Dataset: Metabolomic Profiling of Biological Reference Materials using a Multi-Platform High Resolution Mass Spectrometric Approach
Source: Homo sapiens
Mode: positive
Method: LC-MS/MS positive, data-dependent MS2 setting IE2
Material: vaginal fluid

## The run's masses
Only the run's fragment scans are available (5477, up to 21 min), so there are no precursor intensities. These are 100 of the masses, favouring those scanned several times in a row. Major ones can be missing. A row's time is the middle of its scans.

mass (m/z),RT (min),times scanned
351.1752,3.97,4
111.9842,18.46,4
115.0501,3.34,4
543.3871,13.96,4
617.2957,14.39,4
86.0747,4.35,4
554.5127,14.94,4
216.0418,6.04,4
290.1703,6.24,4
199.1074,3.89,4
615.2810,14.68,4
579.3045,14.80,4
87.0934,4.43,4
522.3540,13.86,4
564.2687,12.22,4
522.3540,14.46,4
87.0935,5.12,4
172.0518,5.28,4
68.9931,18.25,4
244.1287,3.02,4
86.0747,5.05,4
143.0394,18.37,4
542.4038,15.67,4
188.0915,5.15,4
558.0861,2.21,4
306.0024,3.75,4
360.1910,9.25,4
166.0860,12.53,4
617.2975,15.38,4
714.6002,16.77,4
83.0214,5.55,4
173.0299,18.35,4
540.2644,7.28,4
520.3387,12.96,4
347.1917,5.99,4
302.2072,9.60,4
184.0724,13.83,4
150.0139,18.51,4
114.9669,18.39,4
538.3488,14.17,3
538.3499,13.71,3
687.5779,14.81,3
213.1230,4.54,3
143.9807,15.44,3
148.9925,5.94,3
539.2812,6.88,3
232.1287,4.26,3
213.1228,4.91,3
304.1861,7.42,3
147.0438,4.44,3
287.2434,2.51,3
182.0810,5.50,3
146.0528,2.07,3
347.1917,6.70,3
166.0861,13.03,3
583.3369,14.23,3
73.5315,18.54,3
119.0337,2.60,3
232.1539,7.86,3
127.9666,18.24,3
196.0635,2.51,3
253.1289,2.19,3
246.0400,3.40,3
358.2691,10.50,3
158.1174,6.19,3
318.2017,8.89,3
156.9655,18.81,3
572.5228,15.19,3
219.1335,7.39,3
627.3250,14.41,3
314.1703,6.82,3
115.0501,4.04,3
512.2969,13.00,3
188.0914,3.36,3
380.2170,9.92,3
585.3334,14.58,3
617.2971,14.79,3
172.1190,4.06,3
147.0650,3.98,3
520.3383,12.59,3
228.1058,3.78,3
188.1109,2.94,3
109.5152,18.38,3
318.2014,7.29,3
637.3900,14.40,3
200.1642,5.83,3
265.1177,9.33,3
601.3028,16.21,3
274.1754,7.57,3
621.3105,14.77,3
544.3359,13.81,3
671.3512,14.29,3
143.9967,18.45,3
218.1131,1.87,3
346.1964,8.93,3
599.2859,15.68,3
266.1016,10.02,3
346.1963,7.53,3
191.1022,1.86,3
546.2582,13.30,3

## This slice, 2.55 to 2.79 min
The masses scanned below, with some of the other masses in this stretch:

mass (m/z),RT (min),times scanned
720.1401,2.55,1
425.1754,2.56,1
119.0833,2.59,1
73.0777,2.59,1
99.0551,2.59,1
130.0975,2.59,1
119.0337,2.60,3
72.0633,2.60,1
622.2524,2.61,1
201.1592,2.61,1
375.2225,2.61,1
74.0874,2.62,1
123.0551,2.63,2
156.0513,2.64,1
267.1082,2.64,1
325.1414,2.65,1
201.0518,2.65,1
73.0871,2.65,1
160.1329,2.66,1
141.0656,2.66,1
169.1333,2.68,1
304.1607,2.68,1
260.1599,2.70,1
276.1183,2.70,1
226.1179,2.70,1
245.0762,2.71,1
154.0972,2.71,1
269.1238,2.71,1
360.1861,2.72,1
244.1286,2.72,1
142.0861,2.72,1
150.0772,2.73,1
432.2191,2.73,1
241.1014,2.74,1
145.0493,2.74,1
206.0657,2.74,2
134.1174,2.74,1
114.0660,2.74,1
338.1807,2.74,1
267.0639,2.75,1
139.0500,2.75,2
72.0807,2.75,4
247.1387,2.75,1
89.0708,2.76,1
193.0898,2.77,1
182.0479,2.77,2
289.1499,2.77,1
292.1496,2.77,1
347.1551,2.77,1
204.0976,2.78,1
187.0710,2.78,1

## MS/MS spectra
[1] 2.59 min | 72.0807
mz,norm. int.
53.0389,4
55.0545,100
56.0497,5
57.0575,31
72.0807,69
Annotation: Ion formula C4H10N+; adduct and structure open. Possibly formed in the source.
Annotated peaks:
  55.0545 = C4H7+ (NH3 lost)
  56.0497 = C3H6N+ (CH4 lost)
  72.0807 = C4H10N+ precursor

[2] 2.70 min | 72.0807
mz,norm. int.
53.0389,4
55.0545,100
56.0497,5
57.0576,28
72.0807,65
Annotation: Ion formula C4H10N+; adduct and structure open. Possibly formed in the source.
Annotated peaks:
  55.0545 = C4H7+ (NH3 lost)
  56.0497 = C3H6N+ (CH4 lost)
  72.0807 = C4H10N+ precursor

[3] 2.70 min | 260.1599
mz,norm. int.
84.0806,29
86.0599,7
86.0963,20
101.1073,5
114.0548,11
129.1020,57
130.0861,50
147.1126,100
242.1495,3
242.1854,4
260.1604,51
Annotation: Level 3: related to the [M+H]+ ion of a known compound, NC(CCCCNC(=O)CCC(N)C(=O)O)C(=O)O, with -O (-15.9949 Da). That gives C11H21N3O4 ([M+H]+). The formula is firmer than the structure.
Annotated peaks:
  84.0806 = C5H10N+
  86.0599 = C4H8NO+
  86.0963 = C5H12N+
  101.1073 = C5H13N2+
  114.0548 = C5H8NO2+
  129.1020 = C6H13N2O+
  130.0861 = C6H12NO2+
  147.1126 = C6H15N2O2+
  242.1495 = C11H20N3O3+ (H2O lost)
  260.1604 = C11H22N3O4+ precursor

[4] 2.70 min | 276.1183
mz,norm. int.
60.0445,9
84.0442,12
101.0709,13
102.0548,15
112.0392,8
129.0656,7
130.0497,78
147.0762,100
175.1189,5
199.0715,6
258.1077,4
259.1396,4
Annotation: Ion formula C10H18N3O6+; adduct and structure open. Likely class: Carboxylic acids and derivatives.
Annotated peaks:
  60.0445 = C2H6NO+
  84.0442 = C4H6NO+
  101.0709 = C4H9N2O+
  102.0548 = C4H8NO2+
  112.0392 = C5H6NO2+
  129.0656 = C5H9N2O2+
  130.0497 = C5H8NO3+
  147.0762 = C5H11N2O3+
  199.0715 = C8H11N2O4+ (C2H7NO2 lost)

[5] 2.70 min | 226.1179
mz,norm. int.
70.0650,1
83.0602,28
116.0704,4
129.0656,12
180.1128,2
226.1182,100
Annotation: Ion formula C10H16N3O3+; adduct and structure open.
Annotated peaks:
  70.0650 = C4H8N+
  83.0602 = C4H7N2+
  116.0704 = C5H10NO2+
  129.0656 = C5H9N2O2+ (C5H7NO lost)
  180.1128 = C9H14N3O+ (CH2O2 lost)
  226.1182 = C10H16N3O3+ precursor

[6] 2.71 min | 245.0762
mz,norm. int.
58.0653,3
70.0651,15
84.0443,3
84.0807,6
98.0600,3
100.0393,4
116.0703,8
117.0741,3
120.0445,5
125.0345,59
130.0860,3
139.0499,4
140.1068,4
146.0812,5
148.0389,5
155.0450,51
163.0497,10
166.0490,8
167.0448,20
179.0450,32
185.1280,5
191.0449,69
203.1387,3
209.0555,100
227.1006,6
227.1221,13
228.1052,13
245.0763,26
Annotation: Level 3: C9H12N2O6 | [M+H]+ | Pseudouridine or isomer | OCC1OC(c2cnc(O)nc2O)C(O)C1O.
Annotated peaks:
  84.0443 = C4H6NO+
  100.0393 = C4H6NO2+
  120.0445 = C7H6NO+
  125.0345 = C5H5N2O2+
  139.0499 = C6H7N2O2+
  148.0389 = C8H6NO2+
  155.0450 = C6H7N2O3+ (C3H6O3 lost)
  163.0497 = C8H7N2O2+
  166.0490 = C8H8NO3+ (CH5NO3 lost)
  167.0448 = C7H7N2O3+ (C2H6O3 lost)
  179.0450 = C8H7N2O3+
  191.0449 = C9H7N2O3+ (3 H2O lost)
  209.0555 = C9H9N2O4+ (2 H2O lost)
  245.0763 = C9H13N2O6+ precursor

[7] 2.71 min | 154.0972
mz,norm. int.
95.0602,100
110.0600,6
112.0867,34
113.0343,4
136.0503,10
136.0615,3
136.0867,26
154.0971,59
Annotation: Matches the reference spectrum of N-Acetylhistamine. Formula C7H11N3O, ion [M+H]+, structure OC(C)=NCCc1cnc[nH]1.
Annotated peaks:
  95.0602 = C5H7N2+ (piece *CCc1cnc[nH]1)
  112.0867 = C5H10N3+ (C2H2O lost)
  136.0867 = C7H10N3+ (H2O lost)
  154.0971 = C7H12N3O+ precursor

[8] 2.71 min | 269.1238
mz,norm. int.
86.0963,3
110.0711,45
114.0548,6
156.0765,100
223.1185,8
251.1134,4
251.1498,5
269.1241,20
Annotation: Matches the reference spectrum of N-Acetyl-L-carnosine. Formula C11H16N4O4, ion [M+H]+, structure CC(=O)NCCC(=O)NC(Cc1cnc[nH]1)C(=O)O.
Annotated peaks:
  110.0711 = C5H8N3+ histidine immonium
  114.0548 = C5H8NO2+ (piece *C(=O)CCNC(C)=O)
  156.0765 = C6H10N3O2+ (piece *NC(Cc1cnc[nH]1)C(=O)O)
  223.1185 = C10H15N4O2+ (CH2O2 lost)
  251.1134 = C11H15N4O3+ (H2O lost)
  269.1241 = C11H17N4O4+ precursor

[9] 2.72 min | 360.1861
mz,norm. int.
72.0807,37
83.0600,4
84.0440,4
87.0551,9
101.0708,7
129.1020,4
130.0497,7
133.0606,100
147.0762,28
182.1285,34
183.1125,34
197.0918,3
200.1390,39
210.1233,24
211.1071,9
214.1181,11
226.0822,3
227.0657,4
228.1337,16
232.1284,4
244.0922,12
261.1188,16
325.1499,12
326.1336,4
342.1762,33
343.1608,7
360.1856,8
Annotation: [M+H]+ of C14H25N5O6; a weak lead is Gln-Val-Asn, CC(C)C(NC(=O)C(N)CCC(N)=O)C(=O)NC(CC(N)=O)C(=O)O or something close to it.
Annotated peaks:
  72.0807 = C4H10N+
  87.0551 = C3H7N2O+
  101.0708 = C4H9N2O+
  129.1020 = C6H13N2O+
  130.0497 = C5H8NO3+
  133.0606 = C4H9N2O3+
  147.0762 = C5H11N2O3+
  182.1285 = C9H16N3O+
  183.1125 = C9H15N2O2+
  200.1390 = C9H18N3O2+
  210.1233 = C10H16N3O2+
  211.1071 = C10H15N2O3+
  214.1181 = C9H16N3O3+
  228.1337 = C10H18N3O3+
  232.1284 = C9H18N3O4+
  244.0922 = C9H14N3O5+
  261.1188 = C9H17N4O5+ (C5H9NO lost)
  325.1499 = C14H21N4O5+ (H2O + NH3 lost)
  342.1762 = C14H24N5O5+ (H2O lost)
  343.1608 = C14H23N4O6+ (NH3 lost)
  360.1856 = C14H26N5O6+ precursor
Candidates for C14H25N5O6 [M+H]+, with the chance of each:
  Gln-Val-Asn, CC(C)C(NC(=O)C(N)CCC(N)=O)C(=O)NC(CC(N)=O)C(=O)O 41%
  something else 59%

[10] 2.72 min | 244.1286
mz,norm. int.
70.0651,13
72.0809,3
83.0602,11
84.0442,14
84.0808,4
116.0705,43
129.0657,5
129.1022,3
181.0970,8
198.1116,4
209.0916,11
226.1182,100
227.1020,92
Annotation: [M+H]+ of C10H17N3O4; a weak lead is glutaminylproline, NC(=O)CCC(N)C(=O)N1CCCC1C(=O)O or something close to it. Likely class: Carboxylic acids and derivatives.
Annotated peaks:
  70.0651 = C4H8N+
  83.0602 = C4H7N2+
  84.0442 = C4H6NO+
  84.0808 = C5H10N+
  116.0705 = C5H10NO2+
  129.0657 = C5H9N2O2+
  181.0970 = C9H13N2O2+ (CH5NO2 lost)
  209.0916 = C10H13N2O3+ (H2O + NH3 lost)
  226.1182 = C10H16N3O3+ (H2O lost)
  227.1020 = C10H15N2O4+ (NH3 lost)

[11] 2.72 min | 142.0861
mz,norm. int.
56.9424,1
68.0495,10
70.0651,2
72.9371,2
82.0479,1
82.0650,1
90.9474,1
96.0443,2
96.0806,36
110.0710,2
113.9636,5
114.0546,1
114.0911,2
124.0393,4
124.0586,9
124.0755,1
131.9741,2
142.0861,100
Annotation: Ion formula C7H12NO2+; adduct and structure open.
Annotated peaks:
  68.0495 = C4H6N+ (C3H6O2 lost)
  70.0651 = C4H8N+ (C3H4O2 lost)
  96.0443 = C5H6NO+ (C2H6O lost)
  96.0806 = C6H10N+ (CH2O2 lost)
  114.0546 = C5H8NO2+ (C2H4 lost)
  114.0911 = C6H12NO+ (CO lost)
  142.0861 = C7H12NO2+ precursor

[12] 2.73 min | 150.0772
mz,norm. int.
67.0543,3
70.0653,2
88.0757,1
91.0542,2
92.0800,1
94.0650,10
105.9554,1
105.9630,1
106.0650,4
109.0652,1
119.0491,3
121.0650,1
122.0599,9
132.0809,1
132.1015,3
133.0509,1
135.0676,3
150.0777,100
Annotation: Likely formula C6H7N5 ([M+H]+, ion C6H8N5+).

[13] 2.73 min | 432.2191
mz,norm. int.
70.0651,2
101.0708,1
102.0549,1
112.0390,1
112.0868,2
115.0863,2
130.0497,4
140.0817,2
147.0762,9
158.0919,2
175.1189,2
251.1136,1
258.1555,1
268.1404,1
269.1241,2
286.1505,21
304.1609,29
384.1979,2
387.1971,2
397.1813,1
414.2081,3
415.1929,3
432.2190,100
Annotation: Likely formula C16H29N7O7 ([M+H]+, ion C16H30N7O7+).
Annotated peaks:
  70.0651 = C4H8N+
  112.0390 = C5H6NO2+
  112.0868 = C5H10N3+
  115.0863 = C5H11N2O+
  130.0497 = C5H8NO3+
  140.0817 = C6H10N3O+
  147.0762 = C5H11N2O3+
  158.0919 = C6H12N3O2+
  175.1189 = C6H15N4O2+
  251.1136 = C11H15N4O3+
  258.1555 = C10H20N5O3+
  268.1404 = C11H18N5O3+
  269.1241 = C11H17N4O4+
  286.1505 = C11H20N5O4+
  304.1609 = C11H22N5O5+
  384.1979 = C15H26N7O5+ (CH4O2 lost)
  387.1971 = C15H27N6O6+ (CH3NO lost)
  414.2081 = C16H28N7O6+ (H2O lost)
  415.1929 = C16H27N6O7+ (NH3 lost)
  432.2190 = C16H30N7O7+ precursor

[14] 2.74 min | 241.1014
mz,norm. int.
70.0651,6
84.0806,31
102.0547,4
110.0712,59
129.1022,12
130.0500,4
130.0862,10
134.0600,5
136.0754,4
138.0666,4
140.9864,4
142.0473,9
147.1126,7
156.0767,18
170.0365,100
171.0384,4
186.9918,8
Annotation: By mass alone: 130.0862 C6H12NO2+, 129.1022 C6H13N2O+, 84.0806 C5H10N+, 70.0651 C4H8N+. No formula scored well. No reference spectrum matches.

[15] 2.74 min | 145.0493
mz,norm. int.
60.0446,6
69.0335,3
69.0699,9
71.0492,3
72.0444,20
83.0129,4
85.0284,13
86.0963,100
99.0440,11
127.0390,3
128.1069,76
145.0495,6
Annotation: Neutral losses: CH2O2 to 99.0440, C2H4O2 to 85.0284. By mass alone: 99.0440 C5H7O2+, 85.0284 C4H5O2+, 72.0444 C3H6NO+, 69.0699 C5H9+. No formula scored well. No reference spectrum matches.

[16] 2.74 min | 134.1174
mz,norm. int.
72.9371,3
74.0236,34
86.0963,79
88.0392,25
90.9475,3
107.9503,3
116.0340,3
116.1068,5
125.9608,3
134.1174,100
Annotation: Likely formula C6H15NO2 ([M+H]+, ion C6H16NO2+). A better scan would help confirm this.
Annotated peaks:
  86.0963 = C5H12N+ (CH4O2 lost)
  116.1068 = C6H14NO+ (H2O lost)
  134.1174 = C6H16NO2+ precursor

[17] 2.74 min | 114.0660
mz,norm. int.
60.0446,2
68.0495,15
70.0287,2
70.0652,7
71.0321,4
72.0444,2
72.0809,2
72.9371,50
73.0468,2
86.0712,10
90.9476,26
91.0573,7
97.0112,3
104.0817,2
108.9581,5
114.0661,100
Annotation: Ion formula C4H8N3O+; adduct and structure open. A better scan would help confirm this.

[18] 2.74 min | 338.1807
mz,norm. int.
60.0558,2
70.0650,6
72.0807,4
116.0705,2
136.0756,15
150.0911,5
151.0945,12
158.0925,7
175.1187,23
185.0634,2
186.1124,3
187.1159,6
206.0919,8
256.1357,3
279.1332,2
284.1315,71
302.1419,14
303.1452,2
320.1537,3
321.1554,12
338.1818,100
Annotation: Likely formula C15H23N5O4 ([M+H]+, ion C15H24N5O4+).

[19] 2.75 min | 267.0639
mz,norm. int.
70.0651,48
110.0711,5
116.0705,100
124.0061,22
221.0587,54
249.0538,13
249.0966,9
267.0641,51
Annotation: [M+H]+ of C8H14N2O6S; probably 1-(2-amino-3-sulfopropanoyl)pyrrolidine-2-carboxylic acid, NC(CS(=O)(=O)O)C(=O)N1CCCC1C(=O)O or a near isomer.
Annotated peaks:
  70.0651 = C4H8N+
  116.0705 = C5H10NO2+
  124.0061 = C2H6NO3S+
  221.0587 = C7H13N2O4S+ (CH2O2 lost)
  249.0538 = C8H13N2O5S+ (H2O lost)
  267.0641 = C8H15N2O6S+ precursor

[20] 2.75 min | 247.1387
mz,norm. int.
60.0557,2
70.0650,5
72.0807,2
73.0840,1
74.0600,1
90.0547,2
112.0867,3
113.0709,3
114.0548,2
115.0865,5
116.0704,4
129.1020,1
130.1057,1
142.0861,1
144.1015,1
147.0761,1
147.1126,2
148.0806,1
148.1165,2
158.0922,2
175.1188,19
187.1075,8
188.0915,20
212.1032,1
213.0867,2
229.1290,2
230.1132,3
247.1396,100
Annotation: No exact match. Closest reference: a known compound, CCC(=O)NC(CCCN=C(N)N)C(=O)O ([M+H]+ 231.1452), shifted by +15.9949 (+O). So [M+H]+ of C9H18N4O4. Probably an extra oxygen (hydroxylated or oxidized form); the site is not known. The link is tentative.
Annotated peaks:
  70.0650 = C4H8N+
  72.0807 = C4H10N+
  74.0600 = C3H8NO+
  90.0547 = C3H8NO2+
  112.0867 = C5H10N3+
  113.0709 = C5H9N2O+
  115.0865 = C5H11N2O+
  116.0704 = C5H10NO2+
  142.0861 = C7H12NO2+
  144.1015 = C7H14NO2+
  158.0922 = C6H12N3O2+ (C3H7NO2 lost)
  175.1188 = C6H15N4O2+ (C3H4O2 lost)
  187.1075 = C8H15N2O3+ (CH4N2O lost)
  188.0915 = C8H14NO4+ (CH5N3 lost)
  212.1032 = C9H14N3O3+ (H2O + NH3 lost)
  229.1290 = C9H17N4O3+ (H2O lost)
  230.1132 = C9H16N3O4+ (NH3 lost)
  247.1396 = C9H19N4O4+ precursor

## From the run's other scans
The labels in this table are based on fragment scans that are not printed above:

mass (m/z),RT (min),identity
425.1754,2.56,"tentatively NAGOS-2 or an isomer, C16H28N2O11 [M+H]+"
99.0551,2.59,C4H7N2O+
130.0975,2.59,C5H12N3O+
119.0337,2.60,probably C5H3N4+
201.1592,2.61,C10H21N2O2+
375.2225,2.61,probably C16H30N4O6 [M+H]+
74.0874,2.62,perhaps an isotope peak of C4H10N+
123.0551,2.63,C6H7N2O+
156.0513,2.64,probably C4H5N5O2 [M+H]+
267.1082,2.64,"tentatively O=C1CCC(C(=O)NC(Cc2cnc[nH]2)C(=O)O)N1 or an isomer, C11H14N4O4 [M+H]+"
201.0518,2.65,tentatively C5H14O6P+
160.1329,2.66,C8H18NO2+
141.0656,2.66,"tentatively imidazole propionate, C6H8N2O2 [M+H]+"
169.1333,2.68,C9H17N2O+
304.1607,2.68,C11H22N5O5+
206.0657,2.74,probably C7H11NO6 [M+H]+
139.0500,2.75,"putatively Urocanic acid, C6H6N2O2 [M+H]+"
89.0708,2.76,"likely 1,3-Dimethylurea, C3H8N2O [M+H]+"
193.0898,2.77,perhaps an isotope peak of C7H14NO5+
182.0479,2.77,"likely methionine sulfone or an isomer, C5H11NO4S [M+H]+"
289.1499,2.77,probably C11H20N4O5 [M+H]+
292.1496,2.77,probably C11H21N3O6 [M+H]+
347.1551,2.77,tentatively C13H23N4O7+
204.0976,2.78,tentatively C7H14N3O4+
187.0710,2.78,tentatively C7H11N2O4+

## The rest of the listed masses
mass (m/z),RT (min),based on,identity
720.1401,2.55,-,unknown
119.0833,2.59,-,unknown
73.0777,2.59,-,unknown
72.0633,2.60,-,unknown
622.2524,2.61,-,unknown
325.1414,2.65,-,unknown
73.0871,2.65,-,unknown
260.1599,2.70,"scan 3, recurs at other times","probably C11H21N3O4 [M+H]+ (perhaps background, or a peak's tail)"
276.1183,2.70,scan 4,C10H18N3O6+
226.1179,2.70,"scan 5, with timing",probably [M+H-H2O]+ of the molecule that gives 244.1286 (tentatively glutaminylproline or an isomer)
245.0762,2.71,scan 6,"tentatively Pseudouridine or an isomer, C9H12N2O6 [M+H]+"
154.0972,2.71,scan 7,"putatively N-Acetylhistamine, C7H11N3O [M+H]+"
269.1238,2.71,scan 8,"putatively N-Acetyl-L-carnosine, C11H16N4O4 [M+H]+"
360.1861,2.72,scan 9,"tentatively Gln-Val-Asn or an isomer, C14H25N5O6 [M+H]+"
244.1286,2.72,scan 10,"tentatively glutaminylproline or an isomer, C10H17N3O4 [M+H]+"
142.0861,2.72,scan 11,C7H12NO2+
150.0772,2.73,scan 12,probably C6H7N5 [M+H]+
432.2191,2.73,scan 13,probably C16H29N7O7 [M+H]+
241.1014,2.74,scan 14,unknown
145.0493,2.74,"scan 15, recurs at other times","unknown (perhaps background, or a peak's tail)"
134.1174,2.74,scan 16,probably C6H15NO2 [M+H]+
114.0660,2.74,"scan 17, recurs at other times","probably C4H8N3O+ (perhaps background, or a peak's tail)"
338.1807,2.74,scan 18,probably C15H23N5O4 [M+H]+
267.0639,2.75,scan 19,"likely 1-(2-amino-3-sulfopropanoyl)pyrrolidine-2-carboxylic acid or an isomer, C8H14N2O6S [M+H]+"
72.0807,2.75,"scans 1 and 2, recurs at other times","C4H10N+ (perhaps background, or a peak's tail)"
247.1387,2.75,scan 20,probably C9H18N4O4 [M+H]+

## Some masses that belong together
- At 2.72 min, 2 masses probably come from one molecule, tentatively glutaminylproline or an isomer (C10H17N3O4): 244.1286 [M+H]+ and 226.1179 [M+H-H2O]+.